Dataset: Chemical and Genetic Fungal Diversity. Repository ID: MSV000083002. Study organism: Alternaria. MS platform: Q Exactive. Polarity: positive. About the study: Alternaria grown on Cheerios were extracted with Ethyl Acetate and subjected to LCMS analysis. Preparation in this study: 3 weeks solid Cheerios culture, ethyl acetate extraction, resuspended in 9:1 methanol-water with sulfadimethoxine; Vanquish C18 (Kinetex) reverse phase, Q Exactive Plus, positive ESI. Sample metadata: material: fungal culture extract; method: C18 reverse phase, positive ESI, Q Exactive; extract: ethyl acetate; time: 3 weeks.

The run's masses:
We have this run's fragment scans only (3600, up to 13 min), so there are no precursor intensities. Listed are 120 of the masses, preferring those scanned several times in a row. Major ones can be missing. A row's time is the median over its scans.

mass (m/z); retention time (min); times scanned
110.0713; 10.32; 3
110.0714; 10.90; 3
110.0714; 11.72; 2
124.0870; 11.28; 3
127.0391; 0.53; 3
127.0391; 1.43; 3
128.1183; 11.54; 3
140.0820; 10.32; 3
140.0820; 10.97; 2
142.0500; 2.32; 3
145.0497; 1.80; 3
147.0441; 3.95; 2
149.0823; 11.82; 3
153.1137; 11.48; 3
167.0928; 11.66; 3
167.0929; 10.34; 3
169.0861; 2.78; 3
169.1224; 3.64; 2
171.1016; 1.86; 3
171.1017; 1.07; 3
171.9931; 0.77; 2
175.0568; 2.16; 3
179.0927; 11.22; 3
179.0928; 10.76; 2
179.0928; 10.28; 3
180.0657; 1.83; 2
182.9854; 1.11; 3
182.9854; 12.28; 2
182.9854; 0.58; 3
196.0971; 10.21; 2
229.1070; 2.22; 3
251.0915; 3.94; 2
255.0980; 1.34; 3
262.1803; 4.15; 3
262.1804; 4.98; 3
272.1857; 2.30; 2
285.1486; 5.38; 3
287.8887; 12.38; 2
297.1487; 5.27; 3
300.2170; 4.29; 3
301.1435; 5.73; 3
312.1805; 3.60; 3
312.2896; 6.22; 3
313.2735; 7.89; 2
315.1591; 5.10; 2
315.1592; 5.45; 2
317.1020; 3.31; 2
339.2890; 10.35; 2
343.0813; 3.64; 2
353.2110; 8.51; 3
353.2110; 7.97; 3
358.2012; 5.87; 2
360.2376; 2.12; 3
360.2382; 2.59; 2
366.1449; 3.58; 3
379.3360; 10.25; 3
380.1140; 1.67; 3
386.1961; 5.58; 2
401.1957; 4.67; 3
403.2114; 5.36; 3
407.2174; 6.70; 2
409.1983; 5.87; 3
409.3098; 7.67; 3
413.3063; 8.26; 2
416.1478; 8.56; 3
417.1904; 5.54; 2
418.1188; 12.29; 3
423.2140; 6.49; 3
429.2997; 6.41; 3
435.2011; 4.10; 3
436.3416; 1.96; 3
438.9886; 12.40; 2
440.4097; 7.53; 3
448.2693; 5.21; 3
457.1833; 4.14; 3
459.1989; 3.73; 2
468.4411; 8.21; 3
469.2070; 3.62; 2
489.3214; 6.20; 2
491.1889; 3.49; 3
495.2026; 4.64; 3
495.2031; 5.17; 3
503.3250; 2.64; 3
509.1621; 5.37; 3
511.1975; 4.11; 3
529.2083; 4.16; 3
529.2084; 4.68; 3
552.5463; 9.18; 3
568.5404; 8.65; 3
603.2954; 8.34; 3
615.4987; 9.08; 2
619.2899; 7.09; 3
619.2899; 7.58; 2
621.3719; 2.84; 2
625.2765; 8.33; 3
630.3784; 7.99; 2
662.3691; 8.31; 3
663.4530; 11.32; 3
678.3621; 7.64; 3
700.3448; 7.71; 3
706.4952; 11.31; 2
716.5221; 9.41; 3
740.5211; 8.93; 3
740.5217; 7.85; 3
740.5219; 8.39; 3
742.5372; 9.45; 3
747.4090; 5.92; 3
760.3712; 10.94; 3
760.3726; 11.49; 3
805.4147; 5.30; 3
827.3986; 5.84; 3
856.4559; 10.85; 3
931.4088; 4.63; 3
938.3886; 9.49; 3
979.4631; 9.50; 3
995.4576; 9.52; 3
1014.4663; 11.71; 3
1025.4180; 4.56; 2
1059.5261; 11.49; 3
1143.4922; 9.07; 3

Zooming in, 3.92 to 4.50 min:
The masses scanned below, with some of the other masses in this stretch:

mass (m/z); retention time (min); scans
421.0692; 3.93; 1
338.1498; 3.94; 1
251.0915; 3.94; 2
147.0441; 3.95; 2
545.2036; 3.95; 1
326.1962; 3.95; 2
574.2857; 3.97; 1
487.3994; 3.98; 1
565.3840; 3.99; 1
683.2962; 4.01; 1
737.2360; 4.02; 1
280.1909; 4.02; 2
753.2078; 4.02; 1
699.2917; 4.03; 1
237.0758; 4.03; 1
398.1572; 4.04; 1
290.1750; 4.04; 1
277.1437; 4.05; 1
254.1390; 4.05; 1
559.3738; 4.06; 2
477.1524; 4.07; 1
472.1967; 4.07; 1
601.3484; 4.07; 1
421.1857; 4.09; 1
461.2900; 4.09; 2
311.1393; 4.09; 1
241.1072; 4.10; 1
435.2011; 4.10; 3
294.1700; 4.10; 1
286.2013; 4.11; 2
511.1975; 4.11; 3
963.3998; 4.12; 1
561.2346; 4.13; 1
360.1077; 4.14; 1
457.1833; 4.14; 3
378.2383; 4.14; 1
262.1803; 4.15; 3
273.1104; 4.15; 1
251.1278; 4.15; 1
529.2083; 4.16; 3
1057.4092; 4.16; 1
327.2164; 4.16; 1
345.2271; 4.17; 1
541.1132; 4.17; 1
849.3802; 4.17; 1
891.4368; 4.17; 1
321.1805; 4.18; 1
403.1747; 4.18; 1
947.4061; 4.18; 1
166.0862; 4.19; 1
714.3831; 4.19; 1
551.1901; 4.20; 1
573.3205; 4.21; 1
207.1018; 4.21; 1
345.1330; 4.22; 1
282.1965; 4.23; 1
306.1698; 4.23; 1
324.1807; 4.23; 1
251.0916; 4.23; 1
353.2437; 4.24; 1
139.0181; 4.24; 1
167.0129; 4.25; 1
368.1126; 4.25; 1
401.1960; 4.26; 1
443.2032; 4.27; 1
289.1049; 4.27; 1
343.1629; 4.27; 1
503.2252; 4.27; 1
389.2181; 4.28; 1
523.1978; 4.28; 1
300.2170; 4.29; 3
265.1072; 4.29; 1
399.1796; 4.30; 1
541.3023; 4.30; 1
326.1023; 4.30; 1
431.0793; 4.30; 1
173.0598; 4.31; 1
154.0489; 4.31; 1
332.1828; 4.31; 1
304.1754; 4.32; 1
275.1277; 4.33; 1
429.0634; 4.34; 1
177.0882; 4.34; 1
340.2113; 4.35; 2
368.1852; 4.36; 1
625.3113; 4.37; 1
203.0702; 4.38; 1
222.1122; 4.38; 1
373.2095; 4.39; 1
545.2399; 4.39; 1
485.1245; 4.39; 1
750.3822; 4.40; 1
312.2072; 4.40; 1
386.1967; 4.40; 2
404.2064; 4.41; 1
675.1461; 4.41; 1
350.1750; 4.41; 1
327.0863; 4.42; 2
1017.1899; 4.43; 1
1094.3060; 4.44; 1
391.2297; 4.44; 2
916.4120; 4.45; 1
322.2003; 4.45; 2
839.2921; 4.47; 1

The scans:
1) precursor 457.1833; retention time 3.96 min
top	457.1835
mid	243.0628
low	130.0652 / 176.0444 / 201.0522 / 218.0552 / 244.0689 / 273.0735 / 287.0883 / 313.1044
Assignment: Likely formula C23H30O8 ([M+Na]+, ion C23H30NaO8+). (p = 0.99).
Peak formulas, by exact mass:
m/z 176.0444 C8H9NaO3+•
m/z 201.0522 C10H10NaO3+
m/z 243.0628 C12H12NaO4+
m/z 273.0735 C13H14NaO5+ (C10H16O3 lost)
m/z 287.0883 C14H16NaO5+ (C9H14O3 lost)
m/z 313.1044 C16H18NaO5+ (C7H12O3 lost)
m/z 457.1835 C23H30NaO8+ precursor

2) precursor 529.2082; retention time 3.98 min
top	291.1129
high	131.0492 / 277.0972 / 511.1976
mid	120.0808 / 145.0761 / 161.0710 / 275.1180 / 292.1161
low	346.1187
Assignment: Likely formula C29H28N4O6 ([M+H]+, ion C29H29N4O6+). (p = 0.94). Likely class: Carboxylic acids and derivatives.
Peak formulas, by exact mass:
m/z 120.0808 C8H10N+
m/z 131.0492 C9H7O+
m/z 145.0761 C9H9N2+
m/z 161.0710 C9H9N2O+
m/z 275.1180 C18H15N2O+
m/z 277.0972 C17H13N2O2+
m/z 291.1129 C18H15N2O2+
m/z 346.1187 C20H16N3O3+ (C9H13NO3 lost)
m/z 511.1976 C29H27N4O5+ (H2O lost)

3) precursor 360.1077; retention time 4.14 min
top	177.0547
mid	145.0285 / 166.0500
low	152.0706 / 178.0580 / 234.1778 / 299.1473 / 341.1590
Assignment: Likely formula C18H17NO7 ([M+H]+, ion C18H18NO7+). (p = 0.94).
Peak formulas, by exact mass:
m/z 145.0285 C9H5O2+
m/z 152.0706 C8H10NO2+
m/z 166.0500 C8H8NO3+ (C10H10O4 lost)
m/z 177.0547 C10H9O3+ (C8H9NO4 lost)

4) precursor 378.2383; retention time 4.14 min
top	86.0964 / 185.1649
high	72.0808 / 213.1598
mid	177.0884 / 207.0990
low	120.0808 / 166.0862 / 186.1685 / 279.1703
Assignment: Likely formula C20H31N3O4 ([M+H]+, ion C20H32N3O4+). (p = 0.98). Likely class: Polypeptides.
Possible structures for C20H31N3O4 [M+H]+ (probability):
Ile-Val-Phe, CCC(C)C(N)C(=O)NC(C(=O)NC(Cc1ccccc1)C(=O)O)C(C)C (0.44)
Leu-Val-Phe, CC(C)CC(N)C(=O)NC(C(=O)NC(Cc1ccccc1)C(=O)O)C(C)C (0.04)
Val-Ile-Phe, CCC(C)C(NC(=O)C(N)C(C)C)C(=O)NC(Cc1ccccc1)C(=O)O (0.03)
none of these (0.49)
Peak formulas, by exact mass:
m/z 72.0808 C4H10N+
m/z 86.0964 C5H12N+
m/z 120.0808 C8H10N+
m/z 166.0862 C9H12NO2+
m/z 185.1649 C10H21N2O+ (C10H11NO3 lost)
m/z 213.1598 C11H21N2O2+ (C9H11NO2 lost)
m/z 279.1703 C15H23N2O3+ (C5H9NO lost)

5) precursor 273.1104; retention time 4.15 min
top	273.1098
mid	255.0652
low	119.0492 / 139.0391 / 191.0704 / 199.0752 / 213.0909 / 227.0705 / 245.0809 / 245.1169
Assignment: Low-mass fragments fit 139.0391 C7H7O3+. No formula scored well. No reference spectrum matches.

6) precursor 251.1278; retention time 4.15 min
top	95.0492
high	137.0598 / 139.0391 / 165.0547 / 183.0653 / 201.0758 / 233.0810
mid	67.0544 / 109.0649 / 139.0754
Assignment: Likely formula C14H18O4 ([M+H]+, ion C14H19O4+). (p = 0.95).
Peak formulas, by exact mass:
m/z 67.0544 C5H7+ (C9H12O4 lost)
m/z 95.0492 C6H7O+ (C8H12O3 lost)
m/z 109.0649 C7H9O+ (C7H10O3 lost)
m/z 137.0598 C8H9O2+ (C6H10O2 lost)
m/z 139.0391 C7H7O3+ (C7H12O lost)
m/z 139.0754 C8H11O2+ (C6H8O2 lost)
m/z 165.0547 C9H9O3+ (C5H10O lost)
m/z 183.0653 C9H11O4+ (C5H8 lost)

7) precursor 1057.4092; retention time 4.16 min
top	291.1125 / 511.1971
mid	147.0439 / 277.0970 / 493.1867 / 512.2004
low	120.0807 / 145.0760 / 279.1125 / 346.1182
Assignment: Appears at about the same time as scan 2, and the two masses fit one molecule, C29H28N4O6, as [M+H]+ there and [2M+H]+ here. So this ion is probably C58H57N8O12+.
Peak formulas, by exact mass:
m/z 120.0807 C8H10N+
m/z 145.0760 C9H9N2+
m/z 147.0439 C9H7O2+
m/z 277.0970 C17H13N2O2+
m/z 279.1125 C17H15N2O2+
m/z 291.1125 C18H15N2O2+
m/z 346.1182 C20H16N3O3+

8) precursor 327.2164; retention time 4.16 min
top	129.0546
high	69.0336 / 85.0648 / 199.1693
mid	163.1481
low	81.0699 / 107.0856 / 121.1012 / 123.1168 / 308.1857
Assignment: Best ion formula, uncertain: C18H31O5+. (p = 0.57).
Peak formulas, by exact mass:
m/z 69.0336 C4H5O+
m/z 81.0699 C6H9+
m/z 85.0648 C5H9O+
m/z 107.0856 C8H11+
m/z 121.1012 C9H13+
m/z 123.1168 C9H15+
m/z 129.0546 C6H9O3+ (C12H22O2 lost)
m/z 163.1481 C12H19+ (C6H12O5 lost)
m/z 199.1693 C12H23O2+ (C6H8O3 lost)

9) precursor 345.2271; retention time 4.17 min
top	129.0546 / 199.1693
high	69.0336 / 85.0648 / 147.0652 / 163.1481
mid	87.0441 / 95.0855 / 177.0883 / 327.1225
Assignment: Best ion formula, uncertain: C18H33O6+. (p = 0.87).
Peak formulas, by exact mass:
m/z 69.0336 C4H5O+
m/z 85.0648 C5H9O+
m/z 87.0441 C4H7O2+
m/z 95.0855 C7H11+
m/z 129.0546 C6H9O3+
m/z 147.0652 C6H11O4+ (C12H22O2 lost)
m/z 163.1481 C12H19+ (C6H14O6 lost)
m/z 199.1693 C12H23O2+ (C6H10O4 lost)

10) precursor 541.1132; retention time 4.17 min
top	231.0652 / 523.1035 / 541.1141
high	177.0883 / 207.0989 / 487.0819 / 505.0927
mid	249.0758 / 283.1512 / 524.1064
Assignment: Neutral losses: H2O to 523.1035, 2 H2O to 505.0927, 3 H2O to 487.0819. No formula scored well. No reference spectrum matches.

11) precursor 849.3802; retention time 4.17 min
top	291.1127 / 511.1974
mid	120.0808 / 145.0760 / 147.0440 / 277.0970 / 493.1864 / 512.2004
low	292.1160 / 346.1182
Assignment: Low-mass fragments fit 145.0760 C9H9N2+, 120.0808 C8H10N+. No formula scored well. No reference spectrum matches.

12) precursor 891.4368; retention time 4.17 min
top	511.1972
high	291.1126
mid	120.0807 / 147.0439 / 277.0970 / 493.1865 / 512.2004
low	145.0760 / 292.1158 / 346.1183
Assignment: Low-mass fragments fit 145.0760 C9H9N2+, 120.0807 C8H10N+. No formula scored well. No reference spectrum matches.

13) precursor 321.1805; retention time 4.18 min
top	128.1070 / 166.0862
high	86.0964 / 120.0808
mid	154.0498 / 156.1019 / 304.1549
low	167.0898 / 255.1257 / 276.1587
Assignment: Likely formula C17H24N2O4 ([M+H]+, ion C17H25N2O4+). (p = 0.98). Likely class: Carboxylic acids and derivatives.
Possible structures for C17H24N2O4 [M+H]+ (probability):
CC(=O)NC(CC(C)C)C(=O)NC(Cc1ccccc1)C(=O)O (0.20)
CCC(C)C(NC(C)=O)C(=O)NC(Cc1ccccc1)C(=O)O (in silico) (0.16)
none of these (0.64)
Peak formulas, by exact mass:
m/z 86.0964 C5H12N+
m/z 120.0808 C8H10N+
m/z 128.1070 C7H14NO+ (C10H11NO3 lost)
m/z 154.0498 C7H8NO3+ (C10H17NO lost)
m/z 156.1019 C8H14NO2+ (C9H11NO2 lost)
m/z 166.0862 C9H12NO2+ (C8H13NO2 lost)
m/z 276.1587 C16H22NO3+ (CH3NO lost)
m/z 304.1549 C17H22NO4+ (NH3 lost)

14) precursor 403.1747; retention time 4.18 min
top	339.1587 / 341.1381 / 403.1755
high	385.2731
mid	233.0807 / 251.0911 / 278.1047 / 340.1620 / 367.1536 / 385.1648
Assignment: Likely formula C22H26O7 ([M+H]+, ion C22H27O7+). (p = 0.72).
Peak formulas, by exact mass:
m/z 233.0807 C13H13O4+ (C9H14O3 lost)
m/z 251.0911 C13H15O5+ (C9H12O2 lost)
m/z 339.1587 C21H23O4+ (CH2O2 + H2O lost)
m/z 341.1381 C20H21O5+ (C2H6O2 lost)
m/z 367.1536 C22H23O5+ (2 H2O lost)
m/z 385.1648 C22H25O6+ (H2O lost)
m/z 403.1755 C22H27O7+ precursor

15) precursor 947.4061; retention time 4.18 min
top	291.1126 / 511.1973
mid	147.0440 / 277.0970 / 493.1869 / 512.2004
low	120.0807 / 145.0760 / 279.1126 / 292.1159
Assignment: Low-mass fragments fit 145.0760 C9H9N2+, 120.0807 C8H10N+. No formula scored well. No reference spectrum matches.

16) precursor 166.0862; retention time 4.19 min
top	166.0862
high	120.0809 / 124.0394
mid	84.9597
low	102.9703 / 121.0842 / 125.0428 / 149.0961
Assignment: Likely formula C9H11NO2 ([M+H]+, ion C9H12NO2+). (p = 0.98).
Possible structures (probability):
Cinnamic acid, O=C(O)C=Cc1ccccc1 as [M+NH4]+ (0.07)
Phenylalanine, NC(Cc1ccccc1)C(=O)O as [M+H]+ (0.03)
none of these (0.90)
Peak formulas, by exact mass:
m/z 120.0809 C8H10N+ (CH2O2 lost)
m/z 124.0394 C6H6NO2+ (C3H6 lost)
m/z 166.0862 C9H12NO2+ precursor

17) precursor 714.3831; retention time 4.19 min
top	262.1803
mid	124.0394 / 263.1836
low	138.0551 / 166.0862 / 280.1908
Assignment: Low-mass fragments fit 138.0551 C7H8NO2+, 124.0394 C6H6NO2+. No formula scored well. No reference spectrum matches.

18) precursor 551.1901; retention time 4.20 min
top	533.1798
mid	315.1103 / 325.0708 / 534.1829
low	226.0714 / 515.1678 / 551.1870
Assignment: This mass peaks at the same time as that of scan 2, and together they fit one molecule, C29H28N4O6, as [M+H]+ there and [M+Na]+ here. Without that clue: Best ion formula, uncertain: C30H24N8NaO2+. This scan alone may not settle the call. (p = 0.57).
Possible structures for C30H24N8O2 [M+Na]+ (probability):
Omilancor, O=C(c1cccc(-c2nc3ccccc3[nH]2)n1)N1CCN(C(=O)c2cccc(-c3nc4ccccc4[nH]3)n2)CC1 (0.25)
none of these (0.75)
Peak formulas, by exact mass:
m/z 533.1798 C30H22N8NaO+ (H2O lost)
m/z 551.1870 C30H24N8NaO2+ precursor

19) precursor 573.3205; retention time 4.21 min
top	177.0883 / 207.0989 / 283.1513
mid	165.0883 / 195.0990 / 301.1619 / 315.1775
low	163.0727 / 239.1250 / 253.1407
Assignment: Best ion formula, uncertain: C36H45O6+. Another ion of the same compound would help confirm this. Much of the strong signal is not assigned to this ion.

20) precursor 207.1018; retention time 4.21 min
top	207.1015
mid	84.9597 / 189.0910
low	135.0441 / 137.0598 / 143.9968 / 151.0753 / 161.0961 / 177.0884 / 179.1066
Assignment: Neutral losses: H2O to 189.0910, CO to 179.1066, CH2O2 to 161.0961. No formula scored well. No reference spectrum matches.

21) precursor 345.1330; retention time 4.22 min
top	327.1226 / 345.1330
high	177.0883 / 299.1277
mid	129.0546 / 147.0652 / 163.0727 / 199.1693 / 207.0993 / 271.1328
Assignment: Likely formula C19H20O6 ([M+H]+, ion C19H21O6+). (p = 0.84).
Possible structures for C19H20O6 [M+H]+ (probability):
Teucrin A, CC1C(O)C2OC(=O)C3=C2C(CCC3)C12CC(c1ccoc1)OC2=O (0.08)
Diosbulbin-d, CC12CC(c3ccoc3)OC(=O)C1CC(=O)C1C3CC(CC12)OC3=O (0.03)
none of these (0.89)
Peak formulas, by exact mass:
m/z 129.0546 C6H9O3+
m/z 147.0652 C6H11O4+ (C13H10O2 lost)
m/z 271.1328 C17H19O3+ (C2H2O3 lost)
m/z 299.1277 C18H19O4+ (CH2O2 lost)
m/z 327.1226 C19H19O5+ (H2O lost)
m/z 345.1330 C19H21O6+ precursor

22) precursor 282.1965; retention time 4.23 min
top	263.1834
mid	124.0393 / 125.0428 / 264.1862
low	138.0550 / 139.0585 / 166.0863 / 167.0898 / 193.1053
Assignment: No formula scored well. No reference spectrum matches.

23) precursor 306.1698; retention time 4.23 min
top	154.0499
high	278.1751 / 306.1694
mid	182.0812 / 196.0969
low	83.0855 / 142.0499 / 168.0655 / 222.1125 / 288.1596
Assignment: Ion formula C17H24NO4+; adduct and structure open. (p = 1.00).
Peak formulas, by exact mass:
m/z 83.0855 C6H11+
m/z 142.0499 C6H8NO3+ (C11H16O lost)
m/z 154.0499 C7H8NO3+ (C10H16O lost)
m/z 168.0655 C8H10NO3+ (C9H14O lost)
m/z 182.0812 C9H12NO3+ (C8H12O lost)
m/z 196.0969 C10H14NO3+ (C7H10O lost)
m/z 222.1125 C12H16NO3+ (C5H8O lost)
m/z 278.1751 C16H24NO3+ (CO lost)
m/z 288.1596 C17H22NO3+ (H2O lost)
m/z 306.1694 C17H24NO4+ precursor

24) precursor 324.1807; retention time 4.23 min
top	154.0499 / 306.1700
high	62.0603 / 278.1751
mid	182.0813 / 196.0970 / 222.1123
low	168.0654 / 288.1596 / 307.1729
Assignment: Likely formula C17H25NO5 ([M+H]+, ion C17H26NO5+). (p = 0.97).
Peak formulas, by exact mass:
m/z 62.0603 C2H8NO+
m/z 154.0499 C7H8NO3+ (C10H18O2 lost)
m/z 168.0654 C8H10NO3+ (C9H16O2 lost)
m/z 182.0813 C9H12NO3+ (C8H14O2 lost)
m/z 196.0970 C10H14NO3+ (C7H12O2 lost)
m/z 222.1123 C12H16NO3+ (C5H10O2 lost)
m/z 278.1751 C16H24NO3+ (CH2O2 lost)
m/z 288.1596 C17H22NO3+ (2 H2O lost)
m/z 306.1700 C17H24NO4+ (H2O lost)

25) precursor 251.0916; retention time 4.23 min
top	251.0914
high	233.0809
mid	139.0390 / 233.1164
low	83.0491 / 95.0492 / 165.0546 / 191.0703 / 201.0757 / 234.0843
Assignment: Tentatively Citrinin, CC1=C2C(=COC(C)C2C)C(=O)C(C(=O)O)=C1O or a related isomer (C13H14O5, [M+H]+). (p = 0.59).
Possible structures for C13H14O5 [M+H]+ (probability):
Citrinin, CC1=C2C(=COC(C)C2C)C(=O)C(C(=O)O)=C1O (0.16)
none of these (0.84)
Peak formulas, by exact mass:
m/z 83.0491 C5H7O+ (C8H8O4 lost)
m/z 95.0492 C6H7O+ (C7H8O4 lost)
m/z 139.0390 C7H7O3+ (C6H8O2 lost)
m/z 165.0546 C9H9O3+ (C4H6O2 lost)
m/z 191.0703 C11H11O3+ (C2H4O2 lost)
m/z 201.0757 C9H13O5+ (C4H2 lost)
m/z 233.0809 C13H13O4+ (H2O lost)
m/z 251.0914 C13H15O5+ precursor

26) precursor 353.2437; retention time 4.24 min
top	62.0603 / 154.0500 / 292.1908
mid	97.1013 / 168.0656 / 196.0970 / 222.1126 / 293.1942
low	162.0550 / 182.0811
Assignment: Best ion formula, uncertain: C19H33N2O4+. This scan alone may not settle the call. (p = 0.69).
Peak formulas, by exact mass:
m/z 62.0603 C2H8NO+
m/z 97.1013 C7H13+
m/z 154.0500 C7H8NO3+ (C12H25NO lost)
m/z 162.0550 C9H8NO2+
m/z 168.0656 C8H10NO3+ (C11H23NO lost)
m/z 182.0811 C9H12NO3+ (C10H21NO lost)
m/z 196.0970 C10H14NO3+ (C9H19NO lost)
m/z 222.1126 C12H16NO3+ (C7H17NO lost)
m/z 292.1908 C17H26NO3+ (C2H7NO lost)

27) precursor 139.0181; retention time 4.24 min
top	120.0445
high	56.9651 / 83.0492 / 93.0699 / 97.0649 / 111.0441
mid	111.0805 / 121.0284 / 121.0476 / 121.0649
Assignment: Reads as calcium adduct ion (CaC4H7N2O+). This scan alone may not settle the call. (p = 0.77)

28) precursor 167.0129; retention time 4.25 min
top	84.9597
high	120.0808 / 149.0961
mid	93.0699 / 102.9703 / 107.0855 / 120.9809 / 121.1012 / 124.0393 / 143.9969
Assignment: Reads as calcium adduct ion (CaC5H7N2O2+). This scan alone may not settle the call. (p = 0.74)

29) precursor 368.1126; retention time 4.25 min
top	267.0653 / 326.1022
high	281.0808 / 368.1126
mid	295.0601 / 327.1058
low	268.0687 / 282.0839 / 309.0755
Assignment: Likely formula C20H17NO6 ([M+H]+, ion C20H18NO6+). (p = 0.79).
Possible structures for C20H17NO6 [M+H]+ (probability):
C#CNC(C)=C1C(=O)C=C2Oc3c(C(C)=O)c(O)c(C)c(O)c3C2(C)C1=O (in silico) (0.08)
COc1ccc2occ(C3CC(=O)Oc4cc(C)n(C)c(=O)c43)c(=O)c2c1 (0.04)
none of these (0.88)
Peak formulas, by exact mass:
m/z 267.0653 C16H11O4+ (C4H7NO2 lost)
m/z 281.0808 C17H13O4+ (C3H5NO2 lost)
m/z 295.0601 C17H11O5+ (C3H7NO lost)
m/z 309.0755 C18H13O5+ (C2H5NO lost)
m/z 326.1022 C18H16NO5+ (C2H2O lost)
m/z 368.1126 C20H18NO6+ precursor

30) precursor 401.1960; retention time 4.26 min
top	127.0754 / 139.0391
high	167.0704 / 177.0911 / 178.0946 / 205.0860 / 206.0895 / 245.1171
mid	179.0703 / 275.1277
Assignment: Likely formula C23H28O6 ([M+H]+, ion C23H29O6+). (p = 0.79).
Peak formulas, by exact mass:
m/z 127.0754 C7H11O2+
m/z 139.0391 C7H7O3+
m/z 167.0704 C9H11O3+
m/z 177.0911 C11H13O2+
m/z 179.0703 C10H11O3+
m/z 205.0860 C12H13O3+ (C11H16O3 lost)
m/z 245.1171 C15H17O3+ (C8H12O3 lost)
m/z 275.1277 C16H19O4+ (C7H10O2 lost)

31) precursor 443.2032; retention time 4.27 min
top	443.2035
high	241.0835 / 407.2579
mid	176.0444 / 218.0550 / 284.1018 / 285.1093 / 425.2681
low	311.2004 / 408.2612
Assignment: No formula scored well. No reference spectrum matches.

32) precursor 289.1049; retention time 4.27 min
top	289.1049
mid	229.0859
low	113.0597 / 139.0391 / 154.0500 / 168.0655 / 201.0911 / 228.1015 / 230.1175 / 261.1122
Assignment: Best ion formula, uncertain: C14H18NaO5+.

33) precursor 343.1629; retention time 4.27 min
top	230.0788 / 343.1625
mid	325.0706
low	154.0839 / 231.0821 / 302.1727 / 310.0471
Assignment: Likely formula C17H24N2O4 ([M+Na]+, ion C17H24N2NaO4+). (p = 0.81).
Peak formulas, by exact mass:
m/z 154.0839 C6H13NNaO2+ (C11H11NO2 lost)
m/z 230.0788 C11H13NNaO3+ (C6H11NO lost)
m/z 343.1625 C17H24N2NaO4+ precursor

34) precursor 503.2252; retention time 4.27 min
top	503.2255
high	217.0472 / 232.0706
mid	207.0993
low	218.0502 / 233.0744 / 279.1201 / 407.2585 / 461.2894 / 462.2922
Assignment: Likely formula C25H36O9 ([M+Na]+, ion C25H36NaO9+). (p = 0.98).
Peak formulas, by exact mass:
m/z 207.0993 C10H16NaO3+
m/z 217.0472 C10H10NaO4+
m/z 232.0706 C11H13NaO4+•
m/z 279.1201 C13H20NaO5+
m/z 503.2255 C25H36NaO9+ precursor

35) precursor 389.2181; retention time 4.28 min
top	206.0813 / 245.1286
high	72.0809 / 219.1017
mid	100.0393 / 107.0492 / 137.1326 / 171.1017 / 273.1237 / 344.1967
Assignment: C20H29N4O4+ fits the precursor's mass; [M+H]+ of C20H28N4O4. Structure not assigned.
Peak formulas, by exact mass:
m/z 72.0809 C4H10N+
m/z 100.0393 C4H6NO2+
m/z 107.0492 C7H7O+
m/z 137.1326 C10H17+
m/z 171.1017 C9H15O3+
m/z 206.0813 C11H12NO3+ (C9H17N3O lost)
m/z 219.1017 C13H15O3+ (C7H14N4O lost)
m/z 245.1286 C14H17N2O2+ (C6H12N2O2 lost)
m/z 273.1237 C15H17N2O3+ (C5H12N2O lost)
m/z 344.1967 C19H26N3O3+ (CH3NO lost)

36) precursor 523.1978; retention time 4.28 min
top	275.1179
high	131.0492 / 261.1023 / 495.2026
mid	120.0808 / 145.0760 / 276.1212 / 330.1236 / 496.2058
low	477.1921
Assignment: Likely formula C30H26N4O5 ([M+H]+, ion C30H27N4O5+). (p = 0.92).
Peak formulas, by exact mass:
m/z 120.0808 C8H10N+
m/z 131.0492 C9H7O+
m/z 145.0760 C9H9N2+
m/z 261.1023 C17H13N2O+
m/z 275.1179 C18H15N2O+
m/z 330.1236 C20H16N3O2+ (C10H11NO3 lost)
m/z 477.1921 C29H25N4O3+ (CH2O2 lost)
m/z 495.2026 C29H27N4O4+ (CO lost)

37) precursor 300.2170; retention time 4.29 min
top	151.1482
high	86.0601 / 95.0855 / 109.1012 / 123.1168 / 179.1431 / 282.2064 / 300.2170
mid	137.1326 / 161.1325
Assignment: Ion formula C16H30NO4+; adduct and structure open. (p = 0.99).
Peak formulas, by exact mass:
m/z 86.0601 C4H8NO+
m/z 95.0855 C7H11+
m/z 109.1012 C8H13+ (C8H17NO4 lost)
m/z 123.1168 C9H15+ (C7H15NO4 lost)
m/z 137.1326 C10H17+ (C6H13NO4 lost)
m/z 151.1482 C11H19+ (C5H11NO4 lost)
m/z 161.1325 C12H17+
m/z 179.1431 C12H19O+ (C4H11NO3 lost)
m/z 282.2064 C16H28NO3+ (H2O lost)
m/z 300.2170 C16H30NO4+ precursor

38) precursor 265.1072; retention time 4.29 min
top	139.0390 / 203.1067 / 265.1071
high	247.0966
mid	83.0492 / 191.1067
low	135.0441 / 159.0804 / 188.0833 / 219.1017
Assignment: Ion formula C14H17O5+; adduct and structure open. (p = 1.00).
Peak formulas, by exact mass:
m/z 83.0492 C5H7O+ (C9H10O4 lost)
m/z 135.0441 C8H7O2+ (C6H10O3 lost)
m/z 139.0390 C7H7O3+ (C7H10O2 lost)
m/z 159.0804 C11H11O+ (C3H6O4 lost)
m/z 191.1067 C12H15O2+ (C2H2O3 lost)
m/z 203.1067 C13H15O2+ (CH2O3 lost)
m/z 219.1017 C13H15O3+ (CH2O2 lost)
m/z 247.0966 C14H15O4+ (H2O lost)
m/z 265.1071 C14H17O5+ precursor

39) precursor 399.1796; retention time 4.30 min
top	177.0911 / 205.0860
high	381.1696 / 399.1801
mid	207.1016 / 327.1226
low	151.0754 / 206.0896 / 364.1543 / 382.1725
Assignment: Likely formula C23H26O6 ([M+H]+, ion C23H27O6+). (p = 0.73).
Peak formulas, by exact mass:
m/z 151.0754 C9H11O2+
m/z 177.0911 C11H13O2+
m/z 205.0860 C12H13O3+ (C11H14O3 lost)
m/z 207.1016 C12H15O3+ (C11H12O3 lost)
m/z 327.1226 C19H19O5+ (C4H8O lost)
m/z 381.1696 C23H25O5+ (H2O lost)
m/z 399.1801 C23H27O6+ precursor

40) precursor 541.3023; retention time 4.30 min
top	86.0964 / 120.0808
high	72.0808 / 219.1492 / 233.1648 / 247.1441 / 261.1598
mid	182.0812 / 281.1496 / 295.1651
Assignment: Likely formula C29H40N4O6 ([M+H]+, ion C29H41N4O6+). (p = 1.00).
Possible structures for C29H40N4O6 [M+H]+ (probability):
CCC(C)C(N)C(=O)NC(Cc1ccccc1)C(=O)NC(C(=O)NC(Cc1ccc(O)cc1)C(=O)O)C(C)C (in silico) (0.17)
none of these (0.83)
Peak formulas, by exact mass:
m/z 72.0808 C4H10N+
m/z 86.0964 C5H12N+
m/z 120.0808 C8H10N+
m/z 182.0812 C9H12NO3+
m/z 219.1492 C13H19N2O+
m/z 233.1648 C14H21N2O+
m/z 247.1441 C14H19N2O2+
m/z 261.1598 C15H21N2O2+
m/z 281.1496 C14H21N2O4+
m/z 295.1651 C15H23N2O4+

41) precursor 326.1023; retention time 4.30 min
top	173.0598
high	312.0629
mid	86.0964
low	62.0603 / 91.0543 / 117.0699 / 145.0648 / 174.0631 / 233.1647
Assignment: Ion formula C18H16NO5+; adduct and structure open. (p = 1.00).
Peak formulas, by exact mass:
m/z 62.0603 C2H8NO+
m/z 91.0543 C7H7+
m/z 117.0699 C9H9+
m/z 145.0648 C10H9O+ (C8H7NO4 lost)
m/z 173.0598 C11H9O2+ (C7H7NO3 lost)

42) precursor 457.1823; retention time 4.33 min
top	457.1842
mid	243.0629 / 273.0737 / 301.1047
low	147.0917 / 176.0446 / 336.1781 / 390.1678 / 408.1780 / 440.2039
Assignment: Likely formula C23H30O8 ([M+Na]+, ion C23H30NaO8+). (p = 0.93).
Peak formulas, by exact mass:
m/z 176.0446 C8H9NaO3+•
m/z 243.0629 C12H12NaO4+
m/z 273.0737 C13H14NaO5+ (C10H16O3 lost)
m/z 301.1047 C15H18NaO5+ (C8H12O3 lost)
m/z 390.1678 C21H26O7+•
m/z 408.1780 C21H28O8+•
m/z 457.1842 C23H30NaO8+ precursor

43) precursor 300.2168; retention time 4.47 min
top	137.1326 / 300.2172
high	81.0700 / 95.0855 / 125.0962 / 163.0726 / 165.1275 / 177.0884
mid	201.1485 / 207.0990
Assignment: Ion formula C16H30NO4+; adduct and structure open. (p = 0.99).
Peak formulas, by exact mass:
m/z 81.0700 C6H9+
m/z 95.0855 C7H11+
m/z 125.0962 C8H13O+ (C8H17NO3 lost)
m/z 137.1326 C10H17+ (C6H13NO4 lost)
m/z 165.1275 C11H17O+ (C5H13NO3 lost)
m/z 201.1485 C11H21O3+ (C5H9NO lost)
m/z 300.2172 C16H30NO4+ precursor

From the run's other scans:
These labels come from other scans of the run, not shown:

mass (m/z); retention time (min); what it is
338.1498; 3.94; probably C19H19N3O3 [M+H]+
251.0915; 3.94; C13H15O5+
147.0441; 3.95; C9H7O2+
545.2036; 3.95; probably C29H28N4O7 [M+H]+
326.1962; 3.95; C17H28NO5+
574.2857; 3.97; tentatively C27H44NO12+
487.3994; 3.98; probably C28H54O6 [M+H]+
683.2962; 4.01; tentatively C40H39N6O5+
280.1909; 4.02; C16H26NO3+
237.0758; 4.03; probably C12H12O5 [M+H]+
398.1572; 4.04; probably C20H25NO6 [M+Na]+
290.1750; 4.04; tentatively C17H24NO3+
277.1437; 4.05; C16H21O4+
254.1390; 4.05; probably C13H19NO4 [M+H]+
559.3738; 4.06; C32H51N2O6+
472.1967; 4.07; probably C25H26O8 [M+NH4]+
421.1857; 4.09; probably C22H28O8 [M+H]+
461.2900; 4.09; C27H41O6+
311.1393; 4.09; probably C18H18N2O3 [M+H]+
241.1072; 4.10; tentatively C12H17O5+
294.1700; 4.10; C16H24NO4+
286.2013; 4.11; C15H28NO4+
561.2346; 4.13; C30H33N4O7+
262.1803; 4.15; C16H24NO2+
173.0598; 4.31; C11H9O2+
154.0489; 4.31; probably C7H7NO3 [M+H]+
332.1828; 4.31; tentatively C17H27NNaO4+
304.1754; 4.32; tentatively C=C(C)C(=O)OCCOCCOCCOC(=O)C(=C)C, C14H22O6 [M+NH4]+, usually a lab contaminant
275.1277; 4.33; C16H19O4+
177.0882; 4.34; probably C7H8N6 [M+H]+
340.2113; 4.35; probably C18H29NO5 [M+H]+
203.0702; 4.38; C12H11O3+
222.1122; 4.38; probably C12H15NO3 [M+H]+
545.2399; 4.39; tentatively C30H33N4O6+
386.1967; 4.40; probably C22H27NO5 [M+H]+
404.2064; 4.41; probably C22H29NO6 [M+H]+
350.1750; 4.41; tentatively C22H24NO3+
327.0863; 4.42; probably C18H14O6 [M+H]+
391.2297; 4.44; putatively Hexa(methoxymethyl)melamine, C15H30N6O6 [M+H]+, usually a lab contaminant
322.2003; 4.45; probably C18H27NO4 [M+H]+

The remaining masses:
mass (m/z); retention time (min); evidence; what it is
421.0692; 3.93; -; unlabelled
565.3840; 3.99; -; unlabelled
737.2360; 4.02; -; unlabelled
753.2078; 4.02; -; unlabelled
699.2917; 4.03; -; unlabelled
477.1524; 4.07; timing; probably [M+Na]+ of the molecule that gives 472.1967 (C25H26O8)
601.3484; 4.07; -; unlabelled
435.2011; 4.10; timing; probably [M+H]+ of the molecule that gives 457.1833 (C23H30O8)
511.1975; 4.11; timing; probably [M+H-H2O]+ of the molecule that gives 529.2083 (C29H28N4O6)
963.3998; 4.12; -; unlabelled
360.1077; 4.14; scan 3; probably C18H17NO7 [M+H]+
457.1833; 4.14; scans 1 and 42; probably C23H30O8 [M+Na]+
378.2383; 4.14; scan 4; probably C20H31N3O4 [M+H]+
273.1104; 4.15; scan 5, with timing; probably [M+Na]+ of the molecule that gives 251.1278 (C14H18O4)
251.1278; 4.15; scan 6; probably C14H18O4 [M+H]+
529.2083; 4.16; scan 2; probably C29H28N4O6 [M+H]+
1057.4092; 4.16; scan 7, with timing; probably [2M+H]+ of the molecule that gives 529.2083 (C29H28N4O6)
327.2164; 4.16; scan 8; tentatively C18H31O5+
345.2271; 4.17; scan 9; tentatively C18H33O6+
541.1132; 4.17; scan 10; unlabelled
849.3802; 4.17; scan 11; unlabelled
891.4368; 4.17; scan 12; unlabelled
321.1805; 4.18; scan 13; probably C17H24N2O4 [M+H]+
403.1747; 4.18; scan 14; probably C22H26O7 [M+H]+
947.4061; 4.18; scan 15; unlabelled
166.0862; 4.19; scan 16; probably C9H11NO2 [M+H]+
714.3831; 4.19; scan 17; unlabelled
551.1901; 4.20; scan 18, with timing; tentatively C30H24N8NaO2+, though it may just be [M+Na]+ of the molecule that gives 529.2083 (C29H28N4O6)
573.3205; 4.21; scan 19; tentatively C36H45O6+ (the spectrum may be mixed)
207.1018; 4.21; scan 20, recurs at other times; unlabelled (perhaps background, or a peak's tail)
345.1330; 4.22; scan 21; probably C19H20O6 [M+H]+
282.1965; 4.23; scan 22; unlabelled
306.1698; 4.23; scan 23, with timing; probably [M+H-H2O]+ of the molecule that gives 324.1807 (C17H25NO5)
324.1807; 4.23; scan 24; probably C17H25NO5 [M+H]+
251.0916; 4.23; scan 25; tentatively Citrinin or an isomer, C13H14O5 [M+H]+
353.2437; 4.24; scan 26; tentatively C19H33N2O4+
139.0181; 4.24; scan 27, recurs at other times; probably a calcium adduct ion (perhaps background, or a peak's tail)
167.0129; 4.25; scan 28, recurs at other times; probably a calcium adduct ion (perhaps background, or a peak's tail)
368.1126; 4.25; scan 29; probably C20H17NO6 [M+H]+
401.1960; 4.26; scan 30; probably C23H28O6 [M+H]+
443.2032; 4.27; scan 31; unlabelled
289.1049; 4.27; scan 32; tentatively C14H18NaO5+
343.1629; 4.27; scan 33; probably C17H24N2O4 [M+Na]+
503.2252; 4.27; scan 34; probably C25H36O9 [M+Na]+
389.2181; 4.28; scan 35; probably C20H28N4O4 [M+H]+
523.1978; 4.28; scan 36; probably C30H26N4O5 [M+H]+
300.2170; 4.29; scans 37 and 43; C16H30NO4+
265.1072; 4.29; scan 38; C14H17O5+
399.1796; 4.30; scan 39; probably C23H26O6 [M+H]+
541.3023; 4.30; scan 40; probably C29H40N4O6 [M+H]+
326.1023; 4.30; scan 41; C18H16NO5+
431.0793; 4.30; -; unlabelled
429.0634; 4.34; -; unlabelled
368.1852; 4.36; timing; probably [M+H-2H2O]+ of the molecule that gives 404.2064 (C22H29NO6)
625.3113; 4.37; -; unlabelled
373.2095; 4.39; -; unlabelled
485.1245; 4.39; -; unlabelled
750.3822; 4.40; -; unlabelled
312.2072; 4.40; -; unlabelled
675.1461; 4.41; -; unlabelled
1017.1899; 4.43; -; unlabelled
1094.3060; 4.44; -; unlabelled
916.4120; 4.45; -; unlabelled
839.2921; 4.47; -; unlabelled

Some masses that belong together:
- At 4.07 min, 2 masses probably come from one molecule, C25H26O8: 472.1967 [M+NH4]+ and 477.1524 [M+Na]+.
- At 4.14 min, 2 masses probably come from one molecule, C23H30O8: 457.1833 [M+Na]+ and 435.2011 [M+H]+.
- At 4.15 min, 2 masses probably come from one molecule, C14H18O4: 251.1278 [M+H]+ and 273.1104 [M+Na]+.
- At 4.16 min, 3 masses probably come from one molecule, C29H28N4O6: 529.2083 [M+H]+, 511.1975 [M+H-H2O]+ and 1057.4092 [2M+H]+.
- At 4.23 min, 2 masses probably come from one molecule, C17H25NO5: 324.1807 [M+H]+ and 306.1698 [M+H-H2O]+.
- At 4.41 min, 2 masses probably come from one molecule, C22H29NO6: 404.2064 [M+H]+ and 368.1852 [M+H-2H2O]+.